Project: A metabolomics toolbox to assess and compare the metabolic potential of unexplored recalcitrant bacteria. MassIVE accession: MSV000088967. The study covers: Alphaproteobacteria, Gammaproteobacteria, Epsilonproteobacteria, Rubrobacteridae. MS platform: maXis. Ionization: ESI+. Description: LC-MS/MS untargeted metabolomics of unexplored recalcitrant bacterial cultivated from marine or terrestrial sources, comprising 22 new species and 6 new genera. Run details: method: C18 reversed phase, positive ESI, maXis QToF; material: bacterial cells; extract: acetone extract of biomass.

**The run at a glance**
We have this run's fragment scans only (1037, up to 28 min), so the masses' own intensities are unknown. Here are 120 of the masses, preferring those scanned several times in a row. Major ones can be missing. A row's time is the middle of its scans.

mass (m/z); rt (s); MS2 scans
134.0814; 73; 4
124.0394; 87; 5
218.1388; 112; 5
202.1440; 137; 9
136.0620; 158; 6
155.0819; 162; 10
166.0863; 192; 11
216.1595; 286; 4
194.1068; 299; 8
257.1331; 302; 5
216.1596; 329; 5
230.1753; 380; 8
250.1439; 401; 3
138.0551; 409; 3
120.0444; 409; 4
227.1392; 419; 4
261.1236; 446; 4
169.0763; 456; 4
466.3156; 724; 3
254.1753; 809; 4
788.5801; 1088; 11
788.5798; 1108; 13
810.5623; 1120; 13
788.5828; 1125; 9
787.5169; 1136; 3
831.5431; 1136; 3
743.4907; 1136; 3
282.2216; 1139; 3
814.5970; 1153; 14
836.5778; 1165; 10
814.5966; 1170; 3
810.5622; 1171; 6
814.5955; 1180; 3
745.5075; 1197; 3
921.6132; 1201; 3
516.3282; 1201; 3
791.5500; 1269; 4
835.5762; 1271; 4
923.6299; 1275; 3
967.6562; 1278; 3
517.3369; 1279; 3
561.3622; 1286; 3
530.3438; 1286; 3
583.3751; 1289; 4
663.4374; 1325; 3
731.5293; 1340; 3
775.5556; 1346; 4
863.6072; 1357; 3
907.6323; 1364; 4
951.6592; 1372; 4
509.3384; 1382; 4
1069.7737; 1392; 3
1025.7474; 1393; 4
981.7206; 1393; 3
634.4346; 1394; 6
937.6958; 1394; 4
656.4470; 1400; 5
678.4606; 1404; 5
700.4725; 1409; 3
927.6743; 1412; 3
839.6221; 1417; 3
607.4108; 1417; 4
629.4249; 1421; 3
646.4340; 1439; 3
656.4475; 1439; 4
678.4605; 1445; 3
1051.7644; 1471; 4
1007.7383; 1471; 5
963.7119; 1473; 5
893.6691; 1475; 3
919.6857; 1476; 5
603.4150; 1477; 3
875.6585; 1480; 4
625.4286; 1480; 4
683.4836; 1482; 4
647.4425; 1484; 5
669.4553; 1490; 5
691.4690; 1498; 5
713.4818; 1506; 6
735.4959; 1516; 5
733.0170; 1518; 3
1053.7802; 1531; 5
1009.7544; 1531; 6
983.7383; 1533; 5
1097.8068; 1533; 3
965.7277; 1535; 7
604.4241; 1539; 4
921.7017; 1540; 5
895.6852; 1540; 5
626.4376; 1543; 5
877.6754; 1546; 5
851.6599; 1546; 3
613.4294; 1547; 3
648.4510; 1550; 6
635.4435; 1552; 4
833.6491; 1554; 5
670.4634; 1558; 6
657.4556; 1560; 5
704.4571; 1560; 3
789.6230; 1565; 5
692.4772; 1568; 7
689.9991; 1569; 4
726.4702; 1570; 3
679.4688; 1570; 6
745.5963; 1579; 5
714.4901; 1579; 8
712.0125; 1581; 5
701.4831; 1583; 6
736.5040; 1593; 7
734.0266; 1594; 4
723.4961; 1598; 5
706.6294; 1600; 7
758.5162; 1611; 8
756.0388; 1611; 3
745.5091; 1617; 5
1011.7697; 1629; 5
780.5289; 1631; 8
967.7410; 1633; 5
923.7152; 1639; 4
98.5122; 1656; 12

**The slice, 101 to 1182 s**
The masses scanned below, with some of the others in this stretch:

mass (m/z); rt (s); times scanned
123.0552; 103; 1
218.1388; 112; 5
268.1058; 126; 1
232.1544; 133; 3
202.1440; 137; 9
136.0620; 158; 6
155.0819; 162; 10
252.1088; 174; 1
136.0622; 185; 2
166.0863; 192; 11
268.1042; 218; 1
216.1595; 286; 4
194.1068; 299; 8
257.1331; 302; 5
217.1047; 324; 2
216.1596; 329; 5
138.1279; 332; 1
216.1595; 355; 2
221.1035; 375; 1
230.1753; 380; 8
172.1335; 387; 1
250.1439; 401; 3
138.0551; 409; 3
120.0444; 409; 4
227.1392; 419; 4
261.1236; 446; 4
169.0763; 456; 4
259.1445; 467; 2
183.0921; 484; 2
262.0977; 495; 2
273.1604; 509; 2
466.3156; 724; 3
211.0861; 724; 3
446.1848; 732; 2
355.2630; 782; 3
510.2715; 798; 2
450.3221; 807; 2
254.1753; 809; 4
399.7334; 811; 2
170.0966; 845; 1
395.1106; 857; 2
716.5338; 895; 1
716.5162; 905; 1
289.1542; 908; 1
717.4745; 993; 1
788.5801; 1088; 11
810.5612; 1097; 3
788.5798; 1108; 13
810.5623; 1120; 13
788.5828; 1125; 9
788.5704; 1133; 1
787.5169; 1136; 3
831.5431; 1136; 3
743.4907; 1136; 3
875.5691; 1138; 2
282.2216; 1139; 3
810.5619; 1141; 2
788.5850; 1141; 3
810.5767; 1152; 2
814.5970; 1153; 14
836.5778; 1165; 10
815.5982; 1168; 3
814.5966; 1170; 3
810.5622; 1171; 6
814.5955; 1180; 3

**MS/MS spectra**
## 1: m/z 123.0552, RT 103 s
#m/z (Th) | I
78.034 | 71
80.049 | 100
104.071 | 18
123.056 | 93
Tentatively Nicotinamide, NC(=O)c1cccnc1 (C6H6N2O, [M+H]+).
Structure candidates for C6H6N2O [M+H]+, most likely first:
  Nicotinamide, NC(=O)c1cccnc1, p=58%
  4,5-dihydro-1H-pyrrolo[3,4-b]pyrrol-6-one, O=C1NCc2cc[nH]c21, p=4%
  Picolinamide, NC(=O)c1ccccn1, p=3%
  other, p=35%
Peak assignments:
  78.034 C5H4N+ (CH3NO lost)
  80.049 C5H6N+ (HNCO lost)
  123.056 C6H7N2O+ precursor

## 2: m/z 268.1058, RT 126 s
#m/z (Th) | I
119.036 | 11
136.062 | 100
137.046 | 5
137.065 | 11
Best structure, with high confidence: Adenosine, Nc1ncnc2c1ncn2C1OC(CO)C(O)C1O (C10H13N5O4, [M+H]+).
Structure candidates for C10H13N5O4 [M+H]+, most likely first:
  Adenosine, Nc1ncnc2c1ncn2C1OC(CO)C(O)C1O, p=92%
  other, p=8%
Peak assignments:
  119.036 C5H3N4+
  136.062 C5H6N5+ protonated adenine
  137.046 C5H5N4O+

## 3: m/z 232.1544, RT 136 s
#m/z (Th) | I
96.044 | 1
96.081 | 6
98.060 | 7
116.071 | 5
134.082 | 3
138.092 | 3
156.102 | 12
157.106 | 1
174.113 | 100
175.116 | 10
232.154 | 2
The ion is C11H22NO4+.
Peak assignments:
  96.081 C6H10N+
  98.060 C5H8NO+
  116.071 C5H10NO2+
  156.102 C8H14NO2+ (C3H8O2 lost)
  174.113 C8H16NO3+ (C3H6O lost)
  232.154 C11H22NO4+ precursor

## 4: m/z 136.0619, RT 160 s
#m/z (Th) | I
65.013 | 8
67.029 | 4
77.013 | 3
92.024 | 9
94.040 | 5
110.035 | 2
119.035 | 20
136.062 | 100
The ion is C5H6N5+.
Peak assignments:
  65.013 C3HN2+ (C2H5N3 lost)
  67.029 C3H3N2+ (C2H3N3 lost)
  77.013 C4HN2+ (CH5N3 lost)
  92.024 C4H2N3+ (CH4N2 lost)
  94.040 C4H4N3+ (CH2N2 lost)
  119.035 C5H3N4+ (NH3 lost)
  136.062 C5H6N5+ precursor

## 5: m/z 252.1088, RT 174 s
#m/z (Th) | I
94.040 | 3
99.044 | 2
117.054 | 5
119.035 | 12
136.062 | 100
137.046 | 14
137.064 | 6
Tentatively Deoxyadenosine, Nc1ncnc2c1ncn2C1CC(O)C(CO)O1 (C10H13N5O3, [M+H]+).
Structure candidates for C10H13N5O3 [M+H]+, most likely first:
  Deoxyadenosine, Nc1ncnc2c1ncn2C1CC(O)C(CO)O1, p=60%
  5'-deoxyadenosine, CC1OC(n2cnc3c(N)ncnc32)C(O)C1O, p=4%
  cordycepin, Nc1ncnc2c1ncn2C1OC(CO)CC1O, p=4%
  other, p=32%
Peak assignments:
  117.054 C5H9O3+
  119.035 C5H3N4+
  136.062 C5H6N5+
  137.046 C5H5N4O+

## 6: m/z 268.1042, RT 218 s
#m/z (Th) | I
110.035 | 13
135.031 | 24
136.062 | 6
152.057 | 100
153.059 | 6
Tentatively 2'-Deoxyguanosine, N=c1nc(O)c2ncn(C3CC(O)C(CO)O3)c2[nH]1 (C10H13N5O4, [M+H]+).
Structure candidates for C10H13N5O4 [M+H]+, most likely first:
  2'-Deoxyguanosine, N=c1nc(O)c2ncn(C3CC(O)C(CO)O3)c2[nH]1, p=58%
  other, p=42%
Peak assignments:
  110.035 C4H4N3O+
  135.031 C5H3N4O+
  136.062 C5H6N5+
  152.057 C5H6N5O+

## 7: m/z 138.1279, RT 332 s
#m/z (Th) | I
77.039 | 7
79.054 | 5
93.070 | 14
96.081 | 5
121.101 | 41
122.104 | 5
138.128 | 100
The ion is C9H16N+.
Peak assignments:
  79.054 C6H7+ (C3H9N lost)
  93.070 C7H9+ (C2H7N lost)
  96.081 C6H10N+ (C3H6 lost)
  121.101 C9H13+ (NH3 lost)
  138.128 C9H16N+ precursor

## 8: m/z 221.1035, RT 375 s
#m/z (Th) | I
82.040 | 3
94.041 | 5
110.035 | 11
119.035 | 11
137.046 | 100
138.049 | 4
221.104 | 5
C10H13N4O2+; most likely C10H12N4O2 as [M+H]+. No structure assigned. Class: Imidazopyrimidines.
Structure candidates for C10H12N4O2 [M+H]+, most likely first:
  2-(6-oxo-1H-purin-9-yl)pentanal, CCCC(C=O)n1cnc2c(=O)[nH]cnc21, p=28%
  9-[(E)-4-hydroxy-3-methylbut-2-enyl]-1H-purin-6-one, CC(=CCn1cnc2c(=O)[nH]cnc21)CO, p=13%
  2-(6-oxo-1H-purin-7-yl)pentanal, CCCC(C=O)n1cnc2nc[nH]c(=O)c21, p=9%
  9-(4-oxopentan-2-yl)-1H-purin-6-one, CC(=O)CC(C)n1cnc2c(=O)[nH]cnc21, p=7%
  7-(4-oxopentan-2-yl)-1H-purin-6-one, CC(=O)CC(C)n1cnc2nc[nH]c(=O)c21, p=5%
  other, p=38%
Peak assignments:
  94.041 C4H4N3+
  110.035 C4H4N3O+
  119.035 C5H3N4+
  137.046 C5H5N4O+ (C5H8O lost)
  221.104 C10H13N4O2+ precursor

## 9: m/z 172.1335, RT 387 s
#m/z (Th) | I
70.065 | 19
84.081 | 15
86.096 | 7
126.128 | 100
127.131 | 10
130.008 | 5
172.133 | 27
The ion is C9H18NO2+.
Peak assignments:
  70.065 C4H8N+
  84.081 C5H10N+ (C4H8O2 lost)
  86.096 C5H12N+ (C4H6O2 lost)
  126.128 C8H16N+ (CH2O2 lost)
  172.133 C9H18NO2+ precursor

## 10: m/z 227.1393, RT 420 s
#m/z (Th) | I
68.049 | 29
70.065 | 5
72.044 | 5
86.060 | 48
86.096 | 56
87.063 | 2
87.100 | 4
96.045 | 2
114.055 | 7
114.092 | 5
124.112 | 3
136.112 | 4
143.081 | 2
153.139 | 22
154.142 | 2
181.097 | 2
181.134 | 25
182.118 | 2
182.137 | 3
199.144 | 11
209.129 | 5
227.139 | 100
C11H19N2O3+; most likely C11H18N2O3 as [M+H]+. No structure assigned.
Structure candidates for C11H18N2O3 [M+H]+, most likely first:
  CC(C)CC1NC(=O)C2C(O)CCN2C1=O, p=27%
  cyclo(L-Leu-L-4-Hyp), CC(C)CC1NC(=O)C2CC(O)CN2C1=O, p=12%
  cyclo(2-Hydroxy-Pro-Leu), CC(C)CC1NC(=O)C2(O)CCCN2C1=O, p=9%
  CCC(C)C1NC(=O)C2C(O)CCN2C1=O, p=6%
  CC(C)CC1N=C(O)C2CCC(O)N2C1=O, p=6%
  other, p=40%
Peak assignments:
  68.049 C4H6N+
  70.065 C4H8N+
  72.044 C3H6NO+
  86.060 C4H8NO+
  86.096 C5H12N+
  114.055 C5H8NO2+
  114.092 C6H12NO+
  124.112 C8H14N+
  136.112 C9H14N+ (C2H5NO3 lost)
  153.139 C9H17N2+ (C2H2O3 lost)
  181.134 C10H17N2O+ (CH2O2 lost)
  199.144 C10H19N2O2+ (CO lost)
  209.129 C11H17N2O2+ (H2O lost)
  227.139 C11H19N2O3+ precursor

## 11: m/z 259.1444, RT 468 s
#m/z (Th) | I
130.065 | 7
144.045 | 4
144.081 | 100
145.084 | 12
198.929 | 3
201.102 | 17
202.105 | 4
C15H19N2O2+; most likely C15H18N2O2 as [M+H]+. No structure assigned. Class: Indoles and derivatives.
Peak assignments:
  130.065 C9H8N+
  144.045 C9H6NO+
  144.081 C10H10N+
  201.102 C12H13N2O+ (C3H6O lost)

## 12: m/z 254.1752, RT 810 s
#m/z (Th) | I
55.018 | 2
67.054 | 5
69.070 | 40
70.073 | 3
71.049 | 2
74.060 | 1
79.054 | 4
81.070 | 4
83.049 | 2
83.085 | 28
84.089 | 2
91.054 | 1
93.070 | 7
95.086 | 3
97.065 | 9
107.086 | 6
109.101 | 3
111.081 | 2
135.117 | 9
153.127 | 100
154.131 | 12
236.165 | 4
The ion is C14H24NO3+. Class: Carboxylic acids and derivatives.
Peak assignments:
  67.054 C5H7+
  69.070 C5H9+
  79.054 C6H7+
  83.085 C6H11+
  93.070 C7H9+
  97.065 C6H9O+
  107.086 C8H11+
  135.117 C10H15+
  153.127 C10H17O+
  236.165 C14H22NO2+ (H2O lost)

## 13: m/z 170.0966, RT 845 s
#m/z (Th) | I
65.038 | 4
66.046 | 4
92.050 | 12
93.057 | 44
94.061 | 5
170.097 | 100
The ion is C12H12N+.
Peak assignments:
  65.038 C5H5+
  92.050 C6H6N+ (C6H6 lost)
  93.057 C6H7N+•
  170.097 C12H12N+ precursor

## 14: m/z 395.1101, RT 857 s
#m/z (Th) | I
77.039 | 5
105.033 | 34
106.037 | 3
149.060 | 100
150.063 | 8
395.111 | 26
Best ion formula, uncertain: C20H20NaO7+.
Structure candidates for C20H20O7 [M+Na]+, most likely first:
  O=C(COCCOC(=O)c1ccccc1)OCCOC(=O)c1ccccc1 (in silico), p=15%
  other, p=85%
Peak assignments:
  77.039 C6H5+
  105.033 C7H5O+
  149.060 C9H9O2+
  395.111 C20H20NaO7+ precursor

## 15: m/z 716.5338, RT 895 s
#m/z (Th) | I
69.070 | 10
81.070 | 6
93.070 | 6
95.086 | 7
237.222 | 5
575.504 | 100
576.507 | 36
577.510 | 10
By mass alone: 95.086 C7H11+, 93.070 C7H9+, 81.070 C6H9+, 69.070 C5H9+.

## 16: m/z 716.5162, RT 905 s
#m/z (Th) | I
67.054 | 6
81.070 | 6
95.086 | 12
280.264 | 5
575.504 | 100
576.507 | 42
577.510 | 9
By mass alone: 95.086 C7H11+, 81.070 C6H9+, 67.054 C5H7+.

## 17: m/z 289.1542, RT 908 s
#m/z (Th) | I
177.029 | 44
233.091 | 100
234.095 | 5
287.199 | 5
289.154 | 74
C12H27NaO4P+; most likely C12H27O4P as [M+Na]+. No structure assigned. Class: Organic phosphoric acids and derivatives.
Structure candidates for C12H27O4P [M+Na]+, most likely first:
  Triisobutyl phosphate, CC(C)COP(=O)(OCC(C)C)OCC(C)C, p=27%
  Tributyl phosphate, CCCCOP(=O)(OCCCC)OCCCC, p=6%
  other, p=67%
Peak assignments:
  177.029 C4H11NaO4P+
  233.091 C8H19NaO4P+ (C4H8 lost)
  289.154 C12H27NaO4P+ precursor

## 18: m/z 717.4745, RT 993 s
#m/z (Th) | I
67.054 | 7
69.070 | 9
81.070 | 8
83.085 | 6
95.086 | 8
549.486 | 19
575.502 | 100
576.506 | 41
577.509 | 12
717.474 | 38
By mass alone: 95.086 C7H11+, 83.085 C6H11+, 81.070 C6H9+, 69.070 C5H9+, 67.054 C5H7+. Candidate ion formulas, none certain: C38H70O10P+ 0.17.

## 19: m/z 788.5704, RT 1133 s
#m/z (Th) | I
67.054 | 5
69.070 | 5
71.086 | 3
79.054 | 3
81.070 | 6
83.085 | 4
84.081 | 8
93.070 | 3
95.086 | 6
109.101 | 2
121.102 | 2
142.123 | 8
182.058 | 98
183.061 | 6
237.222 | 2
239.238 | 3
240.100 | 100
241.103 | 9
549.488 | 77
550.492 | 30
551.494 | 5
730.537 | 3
By mass alone: 142.123 C8H16NO+, 95.086 C7H11+, 84.081 C5H10N+, 81.070 C6H9+.

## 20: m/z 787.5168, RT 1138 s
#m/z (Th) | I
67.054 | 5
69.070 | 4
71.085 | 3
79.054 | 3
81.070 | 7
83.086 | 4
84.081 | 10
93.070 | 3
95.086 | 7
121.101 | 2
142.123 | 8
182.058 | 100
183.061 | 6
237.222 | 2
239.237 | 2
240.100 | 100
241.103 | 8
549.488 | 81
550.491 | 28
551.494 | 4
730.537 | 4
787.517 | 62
By mass alone: 142.123 C8H16NO+, 95.086 C7H11+, 84.081 C5H10N+, 81.070 C6H9+, 67.054 C5H7+.

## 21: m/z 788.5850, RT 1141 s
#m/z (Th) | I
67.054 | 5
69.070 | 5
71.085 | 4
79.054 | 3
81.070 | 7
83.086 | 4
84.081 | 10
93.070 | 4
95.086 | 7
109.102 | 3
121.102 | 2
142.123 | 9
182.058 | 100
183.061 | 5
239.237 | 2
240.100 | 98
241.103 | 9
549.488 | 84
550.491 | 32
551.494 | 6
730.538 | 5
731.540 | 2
By mass alone: 95.086 C7H11+, 84.081 C5H10N+, 81.070 C6H9+, 69.070 C5H9+, 67.054 C5H7+.

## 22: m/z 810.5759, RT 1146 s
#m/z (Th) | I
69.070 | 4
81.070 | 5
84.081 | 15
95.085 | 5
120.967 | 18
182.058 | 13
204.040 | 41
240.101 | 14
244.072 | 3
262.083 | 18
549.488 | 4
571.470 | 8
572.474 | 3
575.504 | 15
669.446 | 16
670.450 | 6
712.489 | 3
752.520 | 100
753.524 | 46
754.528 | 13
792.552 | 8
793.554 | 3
By mass alone: 84.081 C5H10N+, 81.070 C6H9+.

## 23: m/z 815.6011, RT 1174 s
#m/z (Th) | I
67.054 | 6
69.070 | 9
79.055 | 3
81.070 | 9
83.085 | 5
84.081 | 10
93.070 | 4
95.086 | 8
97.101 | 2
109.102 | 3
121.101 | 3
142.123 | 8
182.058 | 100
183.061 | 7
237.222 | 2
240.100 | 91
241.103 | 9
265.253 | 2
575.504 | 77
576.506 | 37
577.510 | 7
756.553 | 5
By mass alone: 142.123 C8H16NO+, 95.086 C7H11+, 84.081 C5H10N+, 83.085 C6H11+, 81.070 C6H9+, 69.070 C5H9+, 67.054 C5H7+.

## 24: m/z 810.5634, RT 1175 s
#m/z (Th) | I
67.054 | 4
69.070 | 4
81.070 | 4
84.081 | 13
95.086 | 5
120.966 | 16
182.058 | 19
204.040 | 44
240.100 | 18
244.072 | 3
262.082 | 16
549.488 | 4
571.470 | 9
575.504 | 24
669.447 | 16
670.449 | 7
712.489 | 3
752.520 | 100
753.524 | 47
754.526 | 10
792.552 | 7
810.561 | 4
By mass alone: 95.086 C7H11+, 84.081 C5H10N+.

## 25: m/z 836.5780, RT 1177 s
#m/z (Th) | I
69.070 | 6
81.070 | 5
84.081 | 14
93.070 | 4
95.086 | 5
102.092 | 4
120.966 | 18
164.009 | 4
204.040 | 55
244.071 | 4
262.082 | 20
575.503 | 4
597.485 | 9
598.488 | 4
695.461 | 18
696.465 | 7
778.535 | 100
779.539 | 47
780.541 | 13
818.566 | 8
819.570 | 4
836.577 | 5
Best ion formula, uncertain: C45H84NNaO9P+.
Peak assignments:
  69.070 C5H9+
  81.070 C6H9+
  84.081 C5H10N+
  95.086 C7H11+
  204.040 C5H12NNaO4P+
  244.071 C8H16NNaO4P+
  262.082 C8H18NNaO5P+
  818.566 C45H82NNaO8P+ (H2O lost)
  836.577 C45H84NNaO9P+ precursor

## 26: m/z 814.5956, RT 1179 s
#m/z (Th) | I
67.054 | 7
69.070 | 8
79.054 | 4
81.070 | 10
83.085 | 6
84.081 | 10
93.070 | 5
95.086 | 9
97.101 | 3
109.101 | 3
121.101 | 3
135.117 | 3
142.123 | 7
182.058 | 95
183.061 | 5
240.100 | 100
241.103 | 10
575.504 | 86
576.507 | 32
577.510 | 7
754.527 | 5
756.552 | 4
Best ion formula, uncertain: C45H85NO9P+.
Peak assignments:
  67.054 C5H7+
  69.070 C5H9+
  81.070 C6H9+
  83.085 C6H11+
  84.081 C5H10N+
  93.070 C7H9+
  95.086 C7H11+
  142.123 C8H16NO+
  182.058 C5H13NO4P+
  240.100 C8H19NO5P+
  575.504 C37H67O4+
  756.552 C42H79NO8P+ (C3H6O lost)

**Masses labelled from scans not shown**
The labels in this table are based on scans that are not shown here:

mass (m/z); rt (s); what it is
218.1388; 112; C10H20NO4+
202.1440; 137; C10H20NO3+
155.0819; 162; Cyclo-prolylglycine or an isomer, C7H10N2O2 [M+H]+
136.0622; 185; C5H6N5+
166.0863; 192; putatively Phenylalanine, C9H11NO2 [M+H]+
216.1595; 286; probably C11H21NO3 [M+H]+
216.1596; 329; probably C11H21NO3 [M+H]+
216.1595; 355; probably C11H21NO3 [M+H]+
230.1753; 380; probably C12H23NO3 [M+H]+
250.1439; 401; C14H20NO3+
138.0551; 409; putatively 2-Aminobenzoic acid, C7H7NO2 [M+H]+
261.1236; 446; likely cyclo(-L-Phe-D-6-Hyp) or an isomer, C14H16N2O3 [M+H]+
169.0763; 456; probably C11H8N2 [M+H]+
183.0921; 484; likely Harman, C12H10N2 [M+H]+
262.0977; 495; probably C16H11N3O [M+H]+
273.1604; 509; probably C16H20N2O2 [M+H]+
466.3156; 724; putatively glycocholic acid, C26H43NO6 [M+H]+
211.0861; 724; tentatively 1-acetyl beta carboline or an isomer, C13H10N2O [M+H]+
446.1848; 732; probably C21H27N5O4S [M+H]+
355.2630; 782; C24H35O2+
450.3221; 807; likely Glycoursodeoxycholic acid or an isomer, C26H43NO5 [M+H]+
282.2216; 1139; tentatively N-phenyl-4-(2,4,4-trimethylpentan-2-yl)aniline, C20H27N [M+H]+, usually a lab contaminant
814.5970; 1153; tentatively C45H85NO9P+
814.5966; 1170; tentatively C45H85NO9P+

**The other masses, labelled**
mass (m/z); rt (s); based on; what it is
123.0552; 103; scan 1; tentatively Nicotinamide, C6H6N2O [M+H]+
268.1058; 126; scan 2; Adenosine, C10H13N5O4 [M+H]+
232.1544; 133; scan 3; C11H22NO4+
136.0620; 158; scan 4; C5H6N5+
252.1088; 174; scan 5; tentatively Deoxyadenosine, C10H13N5O3 [M+H]+
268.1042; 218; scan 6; tentatively 2'-Deoxyguanosine, C10H13N5O4 [M+H]+
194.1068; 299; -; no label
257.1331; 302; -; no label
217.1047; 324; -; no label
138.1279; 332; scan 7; C9H16N+
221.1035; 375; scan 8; probably C10H12N4O2 [M+H]+
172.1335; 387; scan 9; C9H18NO2+
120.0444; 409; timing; probably [M+H-H2O]+ of the molecule that gives 138.0551 (putatively 2-Aminobenzoic acid)
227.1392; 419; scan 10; probably C11H18N2O3 [M+H]+
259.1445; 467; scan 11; probably C15H18N2O2 [M+H]+
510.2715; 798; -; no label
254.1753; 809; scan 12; C14H24NO3+
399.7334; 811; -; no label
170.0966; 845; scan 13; C12H12N+
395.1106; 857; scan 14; tentatively C20H20NaO7+
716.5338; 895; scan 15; no label
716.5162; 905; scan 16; no label
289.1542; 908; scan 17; probably C12H27O4P [M+Na]+
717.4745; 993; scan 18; no label
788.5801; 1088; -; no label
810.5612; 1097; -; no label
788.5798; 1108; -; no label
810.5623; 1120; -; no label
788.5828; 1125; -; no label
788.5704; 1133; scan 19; no label
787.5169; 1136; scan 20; no label
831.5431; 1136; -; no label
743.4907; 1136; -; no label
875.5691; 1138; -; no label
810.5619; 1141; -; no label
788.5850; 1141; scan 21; no label
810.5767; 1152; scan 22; no label
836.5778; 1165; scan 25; tentatively C45H84NNaO9P+
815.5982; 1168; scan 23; no label
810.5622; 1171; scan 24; no label
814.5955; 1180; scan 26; tentatively C45H85NO9P+

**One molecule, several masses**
- At 409 s, 2 masses probably come from one molecule, putatively 2-Aminobenzoic acid (C7H7NO2): 138.0551 [M+H]+ and 120.0444 [M+H-H2O]+.